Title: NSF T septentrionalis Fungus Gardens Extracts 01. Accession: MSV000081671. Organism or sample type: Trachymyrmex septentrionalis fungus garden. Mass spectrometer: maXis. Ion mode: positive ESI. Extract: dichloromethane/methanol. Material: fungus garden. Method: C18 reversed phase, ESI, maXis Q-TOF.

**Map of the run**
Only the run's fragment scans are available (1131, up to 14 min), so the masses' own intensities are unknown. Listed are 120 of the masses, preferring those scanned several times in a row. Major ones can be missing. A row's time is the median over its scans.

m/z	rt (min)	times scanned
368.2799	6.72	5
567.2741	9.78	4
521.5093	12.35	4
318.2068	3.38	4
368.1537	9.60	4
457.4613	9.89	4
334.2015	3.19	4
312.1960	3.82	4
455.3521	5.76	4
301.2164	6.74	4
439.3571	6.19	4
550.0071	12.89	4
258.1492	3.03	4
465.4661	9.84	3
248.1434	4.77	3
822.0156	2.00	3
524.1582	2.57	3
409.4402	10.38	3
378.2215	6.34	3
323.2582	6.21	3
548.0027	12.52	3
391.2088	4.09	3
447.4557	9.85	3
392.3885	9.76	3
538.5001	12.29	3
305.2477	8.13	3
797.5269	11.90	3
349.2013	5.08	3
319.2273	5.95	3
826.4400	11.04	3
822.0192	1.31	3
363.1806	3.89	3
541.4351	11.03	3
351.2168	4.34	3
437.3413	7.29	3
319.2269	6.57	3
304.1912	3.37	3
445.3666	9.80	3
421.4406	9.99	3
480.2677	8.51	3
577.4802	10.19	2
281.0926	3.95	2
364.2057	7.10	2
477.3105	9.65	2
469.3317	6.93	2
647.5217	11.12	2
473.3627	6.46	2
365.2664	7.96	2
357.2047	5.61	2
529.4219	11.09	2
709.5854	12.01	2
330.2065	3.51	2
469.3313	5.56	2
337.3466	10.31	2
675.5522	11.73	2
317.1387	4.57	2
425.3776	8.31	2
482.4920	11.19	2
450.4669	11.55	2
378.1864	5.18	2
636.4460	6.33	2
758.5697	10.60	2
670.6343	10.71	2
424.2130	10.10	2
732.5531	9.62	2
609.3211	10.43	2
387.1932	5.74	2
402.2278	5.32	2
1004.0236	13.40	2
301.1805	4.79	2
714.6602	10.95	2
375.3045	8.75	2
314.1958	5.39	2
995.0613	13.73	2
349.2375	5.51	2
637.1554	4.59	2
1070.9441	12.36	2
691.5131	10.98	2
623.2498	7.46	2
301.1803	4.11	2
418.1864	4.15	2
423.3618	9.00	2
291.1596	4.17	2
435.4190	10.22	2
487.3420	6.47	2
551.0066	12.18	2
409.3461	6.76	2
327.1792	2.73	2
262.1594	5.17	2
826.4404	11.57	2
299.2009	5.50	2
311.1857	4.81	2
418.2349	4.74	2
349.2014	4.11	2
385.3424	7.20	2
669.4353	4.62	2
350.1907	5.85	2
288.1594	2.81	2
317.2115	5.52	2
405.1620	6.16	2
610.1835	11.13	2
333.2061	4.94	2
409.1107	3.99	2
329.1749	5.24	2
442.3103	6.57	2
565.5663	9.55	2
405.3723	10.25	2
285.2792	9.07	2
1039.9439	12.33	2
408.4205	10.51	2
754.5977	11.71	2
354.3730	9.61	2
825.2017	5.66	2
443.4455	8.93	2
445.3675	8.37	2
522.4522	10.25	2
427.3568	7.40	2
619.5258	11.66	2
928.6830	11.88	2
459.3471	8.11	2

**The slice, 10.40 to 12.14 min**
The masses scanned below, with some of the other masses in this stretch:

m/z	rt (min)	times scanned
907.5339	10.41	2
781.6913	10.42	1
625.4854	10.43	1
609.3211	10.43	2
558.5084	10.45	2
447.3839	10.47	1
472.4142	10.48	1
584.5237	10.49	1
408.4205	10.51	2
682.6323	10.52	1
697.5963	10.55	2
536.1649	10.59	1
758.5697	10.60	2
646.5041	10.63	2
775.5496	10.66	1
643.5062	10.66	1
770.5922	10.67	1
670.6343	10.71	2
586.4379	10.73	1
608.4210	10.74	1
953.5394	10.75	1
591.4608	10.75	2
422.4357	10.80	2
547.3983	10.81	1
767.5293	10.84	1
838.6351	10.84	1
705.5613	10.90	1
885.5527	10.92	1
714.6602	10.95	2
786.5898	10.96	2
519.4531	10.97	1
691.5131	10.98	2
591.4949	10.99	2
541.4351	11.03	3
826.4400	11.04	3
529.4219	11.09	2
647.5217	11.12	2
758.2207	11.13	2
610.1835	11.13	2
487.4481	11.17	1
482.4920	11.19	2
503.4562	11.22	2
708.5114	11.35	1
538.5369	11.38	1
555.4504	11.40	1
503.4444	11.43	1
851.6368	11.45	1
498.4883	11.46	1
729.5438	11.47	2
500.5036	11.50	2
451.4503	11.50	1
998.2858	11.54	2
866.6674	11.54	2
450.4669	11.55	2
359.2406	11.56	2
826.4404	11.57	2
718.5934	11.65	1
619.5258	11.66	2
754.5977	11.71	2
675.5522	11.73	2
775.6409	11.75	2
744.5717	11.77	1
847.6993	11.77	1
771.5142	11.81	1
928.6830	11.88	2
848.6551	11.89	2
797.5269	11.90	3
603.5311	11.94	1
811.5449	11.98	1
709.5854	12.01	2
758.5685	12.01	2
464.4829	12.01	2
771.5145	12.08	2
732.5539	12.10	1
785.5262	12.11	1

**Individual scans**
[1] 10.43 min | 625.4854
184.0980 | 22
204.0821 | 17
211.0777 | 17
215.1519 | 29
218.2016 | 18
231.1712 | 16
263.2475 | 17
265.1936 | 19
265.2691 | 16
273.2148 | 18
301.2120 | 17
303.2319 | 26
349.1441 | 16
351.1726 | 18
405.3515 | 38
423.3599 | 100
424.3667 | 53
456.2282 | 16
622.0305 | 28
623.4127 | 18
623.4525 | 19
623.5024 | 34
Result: Best ion formula, uncertain: C40H65O5+. This scan alone may not settle the call.

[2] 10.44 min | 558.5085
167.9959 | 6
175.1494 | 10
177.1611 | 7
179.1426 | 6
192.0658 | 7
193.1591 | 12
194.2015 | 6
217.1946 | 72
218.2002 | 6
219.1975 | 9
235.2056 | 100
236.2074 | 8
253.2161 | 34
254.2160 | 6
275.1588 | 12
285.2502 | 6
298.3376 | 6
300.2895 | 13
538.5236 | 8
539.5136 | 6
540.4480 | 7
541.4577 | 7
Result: Best ion formula, uncertain: C33H68NO5+.
Annotated peaks:
179.1426: C12H19O+
193.1591: C13H21O+
217.1946: C16H25+
235.2056: C16H27O+
253.2161: C16H29O2+
300.2895: C18H38NO2+

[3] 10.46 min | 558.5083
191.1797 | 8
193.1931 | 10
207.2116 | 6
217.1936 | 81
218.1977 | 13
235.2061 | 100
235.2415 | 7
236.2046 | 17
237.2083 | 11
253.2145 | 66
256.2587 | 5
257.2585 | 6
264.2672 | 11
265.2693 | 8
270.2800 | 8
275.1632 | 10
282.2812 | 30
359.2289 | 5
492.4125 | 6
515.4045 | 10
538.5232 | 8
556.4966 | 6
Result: Best ion formula, uncertain: C33H68NO5+.

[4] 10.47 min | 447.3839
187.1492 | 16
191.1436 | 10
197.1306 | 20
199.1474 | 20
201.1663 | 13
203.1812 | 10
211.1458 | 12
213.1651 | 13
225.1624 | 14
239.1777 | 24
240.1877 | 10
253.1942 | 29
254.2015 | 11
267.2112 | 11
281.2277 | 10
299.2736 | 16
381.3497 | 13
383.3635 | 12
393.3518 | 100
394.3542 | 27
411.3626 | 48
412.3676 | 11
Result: Best ion formula, uncertain: C29H51O3+. This scan alone may not settle the call.

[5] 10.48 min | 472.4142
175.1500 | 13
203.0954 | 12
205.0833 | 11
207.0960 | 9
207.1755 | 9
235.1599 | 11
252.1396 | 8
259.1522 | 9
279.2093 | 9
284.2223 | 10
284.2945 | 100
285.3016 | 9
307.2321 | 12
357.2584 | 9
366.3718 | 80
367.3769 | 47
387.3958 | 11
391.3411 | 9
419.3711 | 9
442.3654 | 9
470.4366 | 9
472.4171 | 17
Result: Best ion formula, uncertain: C31H54NO2+.
Annotated peaks:
284.2945: C18H38NO+
366.3718: C24H48NO+
472.4171: C31H54NO2+ precursor

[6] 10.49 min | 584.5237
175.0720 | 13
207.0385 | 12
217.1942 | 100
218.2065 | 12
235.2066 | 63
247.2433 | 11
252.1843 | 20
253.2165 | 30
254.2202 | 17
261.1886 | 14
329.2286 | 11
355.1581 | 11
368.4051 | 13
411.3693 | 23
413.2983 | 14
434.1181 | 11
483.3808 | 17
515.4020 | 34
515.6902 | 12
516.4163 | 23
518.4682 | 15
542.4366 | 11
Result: Best ion formula, uncertain: C35H70NO5+.

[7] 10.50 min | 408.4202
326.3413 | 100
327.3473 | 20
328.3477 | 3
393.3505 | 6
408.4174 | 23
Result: Best ion formula, uncertain: C27H54NO+. This scan alone may not settle the call.
Annotated peaks:
326.3413: C21H44NO+ (loss of C6H10)
408.4174: C27H54NO+ precursor

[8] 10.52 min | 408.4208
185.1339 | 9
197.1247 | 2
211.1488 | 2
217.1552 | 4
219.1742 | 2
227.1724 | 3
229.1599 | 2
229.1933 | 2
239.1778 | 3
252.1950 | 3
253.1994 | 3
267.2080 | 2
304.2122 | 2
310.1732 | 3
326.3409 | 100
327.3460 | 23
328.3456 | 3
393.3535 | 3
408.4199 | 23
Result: Best ion formula, uncertain: C27H54NO+. This scan alone may not settle the call.
Annotated peaks:
326.3409: C21H44NO+ (loss of C6H10)
408.4199: C27H54NO+ precursor

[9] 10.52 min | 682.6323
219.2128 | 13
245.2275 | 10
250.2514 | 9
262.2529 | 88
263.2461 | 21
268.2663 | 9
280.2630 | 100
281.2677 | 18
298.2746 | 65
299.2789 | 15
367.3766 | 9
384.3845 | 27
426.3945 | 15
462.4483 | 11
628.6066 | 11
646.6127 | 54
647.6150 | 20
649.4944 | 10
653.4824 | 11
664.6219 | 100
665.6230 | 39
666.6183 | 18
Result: Ion C42H84NO5+, likely [M+H]+ of C42H83NO5; structure open. Likely class: Sphingolipids.
Annotated peaks:
262.2529: C18H32N+
280.2630: C18H34NO+
298.2746: C18H36NO2+
384.3845: C24H50NO2+
426.3945: C26H52NO3+
646.6127: C42H80NO3+ (loss of 2 H2O)
664.6219: C42H82NO4+ (loss of H2O)

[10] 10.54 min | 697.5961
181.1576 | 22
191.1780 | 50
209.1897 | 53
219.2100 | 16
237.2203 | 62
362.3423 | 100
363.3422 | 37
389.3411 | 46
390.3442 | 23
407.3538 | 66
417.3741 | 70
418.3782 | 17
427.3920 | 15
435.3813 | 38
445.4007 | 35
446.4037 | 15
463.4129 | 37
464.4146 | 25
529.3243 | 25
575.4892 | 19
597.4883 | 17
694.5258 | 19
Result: Ion formula C42H81O7+; adduct and structure open. This scan alone may not settle the call. Much of the strong signal is not assigned to this ion.

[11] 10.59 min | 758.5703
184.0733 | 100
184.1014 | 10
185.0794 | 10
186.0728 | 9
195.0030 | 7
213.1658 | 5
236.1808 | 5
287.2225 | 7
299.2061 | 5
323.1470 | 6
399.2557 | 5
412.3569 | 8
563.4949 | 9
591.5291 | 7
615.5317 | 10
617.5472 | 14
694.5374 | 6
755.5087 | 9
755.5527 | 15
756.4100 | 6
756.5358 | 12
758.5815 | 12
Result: Ion formula C42H81NO8P+; adduct and structure open.
Annotated peaks:
184.0733: C5H15NO4P+
287.2225: C16H31O4+
412.3569: C28H46NO+
615.5317: C40H71O4+
617.5472: C40H73O4+
694.5374: C37H77NO8P+ (loss of C5H4)

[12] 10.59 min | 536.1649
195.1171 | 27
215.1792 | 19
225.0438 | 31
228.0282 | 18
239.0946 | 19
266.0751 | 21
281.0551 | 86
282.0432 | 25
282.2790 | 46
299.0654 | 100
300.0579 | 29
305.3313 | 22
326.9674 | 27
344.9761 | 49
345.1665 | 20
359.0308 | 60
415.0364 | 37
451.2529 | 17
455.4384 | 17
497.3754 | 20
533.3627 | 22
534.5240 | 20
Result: Reads as siloxane background ion. This scan alone may not settle the call.

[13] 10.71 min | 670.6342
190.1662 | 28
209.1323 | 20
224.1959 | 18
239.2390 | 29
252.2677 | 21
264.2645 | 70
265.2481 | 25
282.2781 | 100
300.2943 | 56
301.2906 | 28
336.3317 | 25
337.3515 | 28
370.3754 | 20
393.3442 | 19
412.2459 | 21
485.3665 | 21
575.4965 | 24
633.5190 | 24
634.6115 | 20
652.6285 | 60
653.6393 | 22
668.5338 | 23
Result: Likely the lipid Cer 41:0;O4 (C41H83NO5, [M+H]+). Much of the strong signal is not assigned to this ion.

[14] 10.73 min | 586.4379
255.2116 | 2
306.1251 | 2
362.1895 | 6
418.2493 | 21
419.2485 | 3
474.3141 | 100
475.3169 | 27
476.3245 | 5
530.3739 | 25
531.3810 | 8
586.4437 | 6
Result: Ion C36H61NO3P+, likely [M+H]+ of C36H60NO3P; structure open.
Structure candidates for C36H60NO3P [M+H]+, most likely first:
CCCCN(CCCC)P(=O)(Oc1ccc(C(C)(C)C)cc1C(C)(C)C)Oc1ccc(C(C)(C)C)cc1C(C)(C)C (in silico): 0.11
CC(C)(C)c1cc(C(C)(C)C)c(OP(N)(=O)Oc2c(C(C)(C)C)cc(C(C)(C)C)cc2C(C)(C)C)c(C(C)(C)C)c1 (in silico): 0.03
something else: 0.86
Annotated peaks:
418.2493: C24H37NO3P+
474.3141: C28H45NO3P+
530.3739: C32H53NO3P+ (loss of C4H8)
586.4437: C36H61NO3P+ precursor

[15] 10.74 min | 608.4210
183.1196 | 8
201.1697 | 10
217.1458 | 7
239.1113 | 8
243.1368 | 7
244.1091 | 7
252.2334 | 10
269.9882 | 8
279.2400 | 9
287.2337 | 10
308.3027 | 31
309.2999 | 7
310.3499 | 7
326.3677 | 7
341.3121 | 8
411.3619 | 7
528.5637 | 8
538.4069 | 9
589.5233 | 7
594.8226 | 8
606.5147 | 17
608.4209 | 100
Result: Elutes with scan 14, and the two masses fit one molecule, C36H60NO3P, as [M+H]+ there and [M+Na]+ here. So this ion is probably C36H60NNaO3P+.

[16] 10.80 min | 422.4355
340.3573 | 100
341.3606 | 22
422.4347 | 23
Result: Likely N-cyclohexyldocosanamide, CCCCCCCCCCCCCCCCCCCCCC(=O)NC1CCCCC1 or a close isomer (C28H55NO, [M+H]+).
Annotated peaks:
340.3573: C22H46NO+ (loss of C6H10)
422.4347: C28H56NO+ precursor

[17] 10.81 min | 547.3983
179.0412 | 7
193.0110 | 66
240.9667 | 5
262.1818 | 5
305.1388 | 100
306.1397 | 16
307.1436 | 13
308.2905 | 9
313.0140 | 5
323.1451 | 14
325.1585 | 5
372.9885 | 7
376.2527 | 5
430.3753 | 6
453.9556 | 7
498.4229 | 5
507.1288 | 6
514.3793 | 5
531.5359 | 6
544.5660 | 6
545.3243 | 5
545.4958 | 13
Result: Ion C33H55O6+, likely [M+H]+ of C33H54O6; structure open.

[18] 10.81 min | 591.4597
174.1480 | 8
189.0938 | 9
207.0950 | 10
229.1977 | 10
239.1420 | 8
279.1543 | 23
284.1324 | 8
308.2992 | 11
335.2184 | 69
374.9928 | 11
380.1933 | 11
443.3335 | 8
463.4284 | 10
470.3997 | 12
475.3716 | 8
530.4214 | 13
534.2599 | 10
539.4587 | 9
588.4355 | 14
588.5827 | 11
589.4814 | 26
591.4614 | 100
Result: Best ion formula, uncertain: C34H64NaO6+.

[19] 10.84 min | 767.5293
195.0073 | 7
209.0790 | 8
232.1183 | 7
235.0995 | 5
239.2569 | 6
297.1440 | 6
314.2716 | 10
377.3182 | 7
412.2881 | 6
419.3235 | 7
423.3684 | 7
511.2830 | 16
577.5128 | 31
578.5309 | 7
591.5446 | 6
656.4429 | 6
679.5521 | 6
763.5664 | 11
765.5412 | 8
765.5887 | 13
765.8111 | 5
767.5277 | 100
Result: Best ion formula, uncertain: C41H76NaO11+. This ion alone may not settle the call.

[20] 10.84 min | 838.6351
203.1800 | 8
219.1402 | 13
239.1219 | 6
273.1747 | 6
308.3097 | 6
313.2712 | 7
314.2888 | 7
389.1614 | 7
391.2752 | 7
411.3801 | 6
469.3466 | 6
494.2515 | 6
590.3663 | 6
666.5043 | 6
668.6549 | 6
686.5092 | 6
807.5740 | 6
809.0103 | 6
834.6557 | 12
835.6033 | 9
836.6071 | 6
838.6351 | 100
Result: Best ion formula, uncertain: C46H89NNaO10+. This ion alone may not settle the call.

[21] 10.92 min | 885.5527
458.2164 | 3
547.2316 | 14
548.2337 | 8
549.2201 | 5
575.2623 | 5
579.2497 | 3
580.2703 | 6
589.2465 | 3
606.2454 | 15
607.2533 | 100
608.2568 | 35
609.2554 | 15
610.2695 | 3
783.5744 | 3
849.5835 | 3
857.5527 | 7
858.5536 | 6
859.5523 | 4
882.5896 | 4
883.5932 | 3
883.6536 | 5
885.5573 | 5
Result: Ion C55H73N4O6+, likely [M+H]+ of C55H72N4O6; structure open.
Structure candidates for C55H72N4O6 [M+H]+, most likely first:
Pheophytin-b, C=Cc1c(C)c2cc3nc(c4c5[nH]c(cc6nc(cc1[nH]2)C(C=O)=C6CC)c(C)c5C(=O)C4C(=O)OC)C(CCC(=O)OCC=C(C)CCCC(C)CCCC(C)CCCC(C)C)C3C: 0.20
C=CC1=C(C)c2cc3[nH]c(c4c5nc(cc6[nH]c(cc1n2)c(C=O)c6CC)C(C)=C5C(=O)C4C(=O)OC)C(CCC(=O)OCC=C(C)CCCC(C)CCCC(C)CCCC(C)C)C3C: 0.09
C=CC1=C(C)C2=NC1=CC1=NC(=C(CC)C1=CO)C=c1[nH]c3c(c1C)C(=O)C(C(=O)OC)C=3C1=NC(=C2)C(C)C1CCC(=O)OCC=C(C)CCCC(C)CCCC(C)CCCC(C)C: 0.04
something else: 0.67
Annotated peaks:
547.2316: C33H31N4O4+
575.2623: C35H35N4O4+
580.2703: C36H38NO6+
606.2454: C35H34N4O6+•
607.2533: C35H35N4O6+
857.5527: C54H73N4O5+ (loss of CO)
885.5573: C55H73N4O6+ precursor

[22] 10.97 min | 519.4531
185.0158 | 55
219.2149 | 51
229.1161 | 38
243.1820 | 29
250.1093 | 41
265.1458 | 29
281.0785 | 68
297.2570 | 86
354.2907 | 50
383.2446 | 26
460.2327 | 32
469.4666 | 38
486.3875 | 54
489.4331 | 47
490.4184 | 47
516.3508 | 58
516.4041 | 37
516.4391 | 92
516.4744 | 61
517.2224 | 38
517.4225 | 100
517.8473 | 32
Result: Best ion formula, uncertain: C30H64O4P+. This ion alone may not settle the call. Much of the strong signal is not assigned to this ion.

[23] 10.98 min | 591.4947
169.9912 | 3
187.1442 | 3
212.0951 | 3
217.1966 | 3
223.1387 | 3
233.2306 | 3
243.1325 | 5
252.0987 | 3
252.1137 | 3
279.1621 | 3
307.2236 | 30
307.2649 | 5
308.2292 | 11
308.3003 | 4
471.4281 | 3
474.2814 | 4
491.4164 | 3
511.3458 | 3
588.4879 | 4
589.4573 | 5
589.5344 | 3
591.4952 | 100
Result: Tentative formulas, best first: C32H67N2O7+, score 0.11.

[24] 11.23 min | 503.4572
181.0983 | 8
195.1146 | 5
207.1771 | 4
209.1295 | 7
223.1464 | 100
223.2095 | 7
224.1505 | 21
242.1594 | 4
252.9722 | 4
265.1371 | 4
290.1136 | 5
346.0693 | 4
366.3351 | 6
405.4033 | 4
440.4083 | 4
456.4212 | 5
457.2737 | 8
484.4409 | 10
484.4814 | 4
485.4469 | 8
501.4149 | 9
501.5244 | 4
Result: Best ion formula, uncertain: C30H64O3P+.
Structure candidates for C30H63O3P [M+H]+, most likely first:
tris(8-methylnonyl) phosphite, CC(C)CCCCCCCOP(OCCCCCCCC(C)C)OCCCCCCCC(C)C: 0.16
tris-decyl phosphite, CCCCCCCCCCOP(OCCCCCCCCCC)OCCCCCCCCCC: 0.04
something else: 0.80
Annotated peaks:
181.0983: C7H18O3P+
195.1146: C8H20O3P+
209.1295: C9H22O3P+
223.1464: C10H24O3P+

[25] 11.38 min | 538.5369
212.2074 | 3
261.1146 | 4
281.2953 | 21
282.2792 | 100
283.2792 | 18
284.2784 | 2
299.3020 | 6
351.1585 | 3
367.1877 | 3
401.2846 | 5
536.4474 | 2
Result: Tentatively N-[2-(hexadecanoylamino)ethyl]hexadecanamide, CCCCCCCCCCCCCCCC(=O)NCCNC(=O)CCCCCCCCCCCCCCC or a related isomer (C34H68N2O2, [M+H]+). Likely class: Fatty Acyls. The selected precursor is its M+1 isotope peak.

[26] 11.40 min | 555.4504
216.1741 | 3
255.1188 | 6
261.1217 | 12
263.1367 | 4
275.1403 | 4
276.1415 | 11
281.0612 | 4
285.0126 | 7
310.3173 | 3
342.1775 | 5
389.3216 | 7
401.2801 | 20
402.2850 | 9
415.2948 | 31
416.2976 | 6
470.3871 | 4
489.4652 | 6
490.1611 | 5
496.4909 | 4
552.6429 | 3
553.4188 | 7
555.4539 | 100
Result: Best ion formula, uncertain: C31H65NaO4P+.

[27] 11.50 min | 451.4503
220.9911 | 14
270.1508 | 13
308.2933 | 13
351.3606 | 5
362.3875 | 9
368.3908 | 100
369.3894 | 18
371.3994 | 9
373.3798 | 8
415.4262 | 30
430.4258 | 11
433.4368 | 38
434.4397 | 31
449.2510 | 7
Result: Best ion formula, uncertain: C30H59O2+. Much of the strong signal is not assigned to this ion.

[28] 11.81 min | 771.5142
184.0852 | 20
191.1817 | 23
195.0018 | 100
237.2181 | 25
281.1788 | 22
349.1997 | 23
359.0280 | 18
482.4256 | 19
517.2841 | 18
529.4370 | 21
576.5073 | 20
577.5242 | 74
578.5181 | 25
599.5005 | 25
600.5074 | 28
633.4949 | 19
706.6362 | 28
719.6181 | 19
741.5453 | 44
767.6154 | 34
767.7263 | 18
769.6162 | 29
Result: Best ion formula, uncertain: C40H77NaO10P+.

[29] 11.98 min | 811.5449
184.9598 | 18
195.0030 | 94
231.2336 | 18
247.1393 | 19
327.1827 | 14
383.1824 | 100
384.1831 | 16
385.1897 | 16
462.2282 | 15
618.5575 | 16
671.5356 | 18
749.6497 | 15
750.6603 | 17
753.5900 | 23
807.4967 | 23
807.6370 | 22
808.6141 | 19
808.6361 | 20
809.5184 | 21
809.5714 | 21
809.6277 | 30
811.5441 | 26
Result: Best ion formula, uncertain: C43H81NaO10P+.

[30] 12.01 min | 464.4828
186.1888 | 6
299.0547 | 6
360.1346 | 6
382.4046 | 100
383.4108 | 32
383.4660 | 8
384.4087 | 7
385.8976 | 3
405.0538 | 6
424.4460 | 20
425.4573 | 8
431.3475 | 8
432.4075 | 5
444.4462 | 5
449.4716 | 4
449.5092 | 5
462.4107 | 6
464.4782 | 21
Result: Best ion formula, uncertain: C31H62NO+. This scan alone may not settle the call.
Annotated peaks:
382.4046: C25H52NO+ (loss of C6H10)
464.4782: C31H62NO+ precursor

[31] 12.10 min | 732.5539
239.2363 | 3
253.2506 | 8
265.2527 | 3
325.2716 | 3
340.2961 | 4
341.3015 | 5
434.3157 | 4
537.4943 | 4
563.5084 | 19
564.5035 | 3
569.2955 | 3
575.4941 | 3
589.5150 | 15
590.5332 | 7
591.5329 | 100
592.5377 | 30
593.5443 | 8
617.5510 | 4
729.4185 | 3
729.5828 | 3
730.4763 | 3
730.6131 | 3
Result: [M+H]+ of PE 35:1, C40H78NO8P (rule-based lipid annotation). Only the total of carbons and double bonds is known.
Annotated peaks:
591.5329: C38H71O4+

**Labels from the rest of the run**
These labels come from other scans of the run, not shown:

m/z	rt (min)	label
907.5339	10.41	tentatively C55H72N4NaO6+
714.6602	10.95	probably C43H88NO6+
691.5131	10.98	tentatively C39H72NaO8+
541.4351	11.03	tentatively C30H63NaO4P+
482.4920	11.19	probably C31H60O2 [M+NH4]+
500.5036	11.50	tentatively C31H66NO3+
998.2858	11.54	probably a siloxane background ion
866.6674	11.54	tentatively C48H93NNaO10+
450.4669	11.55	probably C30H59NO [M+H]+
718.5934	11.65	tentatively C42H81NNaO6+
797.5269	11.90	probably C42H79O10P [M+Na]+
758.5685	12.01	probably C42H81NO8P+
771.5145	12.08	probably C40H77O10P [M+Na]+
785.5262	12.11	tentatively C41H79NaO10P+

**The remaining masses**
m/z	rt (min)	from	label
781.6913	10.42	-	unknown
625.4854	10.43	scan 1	tentatively C40H65O5+
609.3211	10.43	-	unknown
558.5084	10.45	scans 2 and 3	tentatively C33H68NO5+
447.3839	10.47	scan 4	tentatively C29H51O3+
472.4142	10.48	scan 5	tentatively C31H54NO2+
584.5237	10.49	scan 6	tentatively C35H70NO5+
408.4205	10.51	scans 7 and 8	tentatively C27H54NO+
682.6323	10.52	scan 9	probably C42H83NO5 [M+H]+
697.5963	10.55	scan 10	probably C42H81O7+ (the spectrum may be mixed)
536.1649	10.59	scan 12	probably a siloxane background ion
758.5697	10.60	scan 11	C42H81NO8P+
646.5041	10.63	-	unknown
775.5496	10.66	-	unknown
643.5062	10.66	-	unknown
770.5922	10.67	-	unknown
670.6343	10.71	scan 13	likely Cer 41:0;O4, C41H83NO5 [M+H]+ (the spectrum may be mixed)
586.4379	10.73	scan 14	probably C36H60NO3P [M+H]+
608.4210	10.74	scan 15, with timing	probably [M+Na]+ of the molecule that gives 586.4379 (C36H60NO3P)
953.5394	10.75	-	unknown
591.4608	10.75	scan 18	tentatively C34H64NaO6+
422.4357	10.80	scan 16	likely N-cyclohexyldocosanamide or an isomer, C28H55NO [M+H]+, usually a lab contaminant
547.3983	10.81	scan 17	probably C33H54O6 [M+H]+
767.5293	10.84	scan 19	tentatively C41H76NaO11+
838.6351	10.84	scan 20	tentatively C46H89NNaO10+
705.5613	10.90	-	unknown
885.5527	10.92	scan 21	probably C55H72N4O6 [M+H]+
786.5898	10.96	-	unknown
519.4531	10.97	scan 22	tentatively C30H64O4P+ (the spectrum may be mixed)
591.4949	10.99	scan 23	unknown
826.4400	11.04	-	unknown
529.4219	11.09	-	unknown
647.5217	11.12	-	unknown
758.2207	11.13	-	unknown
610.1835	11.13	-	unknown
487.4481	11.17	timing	probably [M+Na]+ of the molecule that gives 482.4920 (C31H60O2)
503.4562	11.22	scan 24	tentatively C30H64O3P+
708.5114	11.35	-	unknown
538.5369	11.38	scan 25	perhaps an isotope peak of C34H69N2O2+
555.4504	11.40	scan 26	tentatively C31H65NaO4P+
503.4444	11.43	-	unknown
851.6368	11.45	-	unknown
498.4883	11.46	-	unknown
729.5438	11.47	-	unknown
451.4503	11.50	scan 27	tentatively C30H59O2+ (the spectrum may be mixed)
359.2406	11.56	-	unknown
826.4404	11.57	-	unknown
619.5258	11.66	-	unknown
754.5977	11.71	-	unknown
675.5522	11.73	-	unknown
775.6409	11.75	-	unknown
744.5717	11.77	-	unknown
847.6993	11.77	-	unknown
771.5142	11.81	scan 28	tentatively C40H77NaO10P+
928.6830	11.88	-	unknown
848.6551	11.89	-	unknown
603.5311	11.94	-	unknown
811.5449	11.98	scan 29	tentatively C43H81NaO10P+
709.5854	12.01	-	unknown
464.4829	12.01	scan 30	tentatively C31H62NO+
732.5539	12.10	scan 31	PE 35:1, C40H78NO8P [M+H]+

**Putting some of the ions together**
- At 10.73 min, 2 masses probably come from one molecule, C36H60NO3P: 586.4379 [M+H]+ and 608.4210 [M+Na]+.
- At 11.19 min, 2 masses probably come from one molecule, C31H60O2: 482.4920 [M+NH4]+ and 487.4481 [M+Na]+.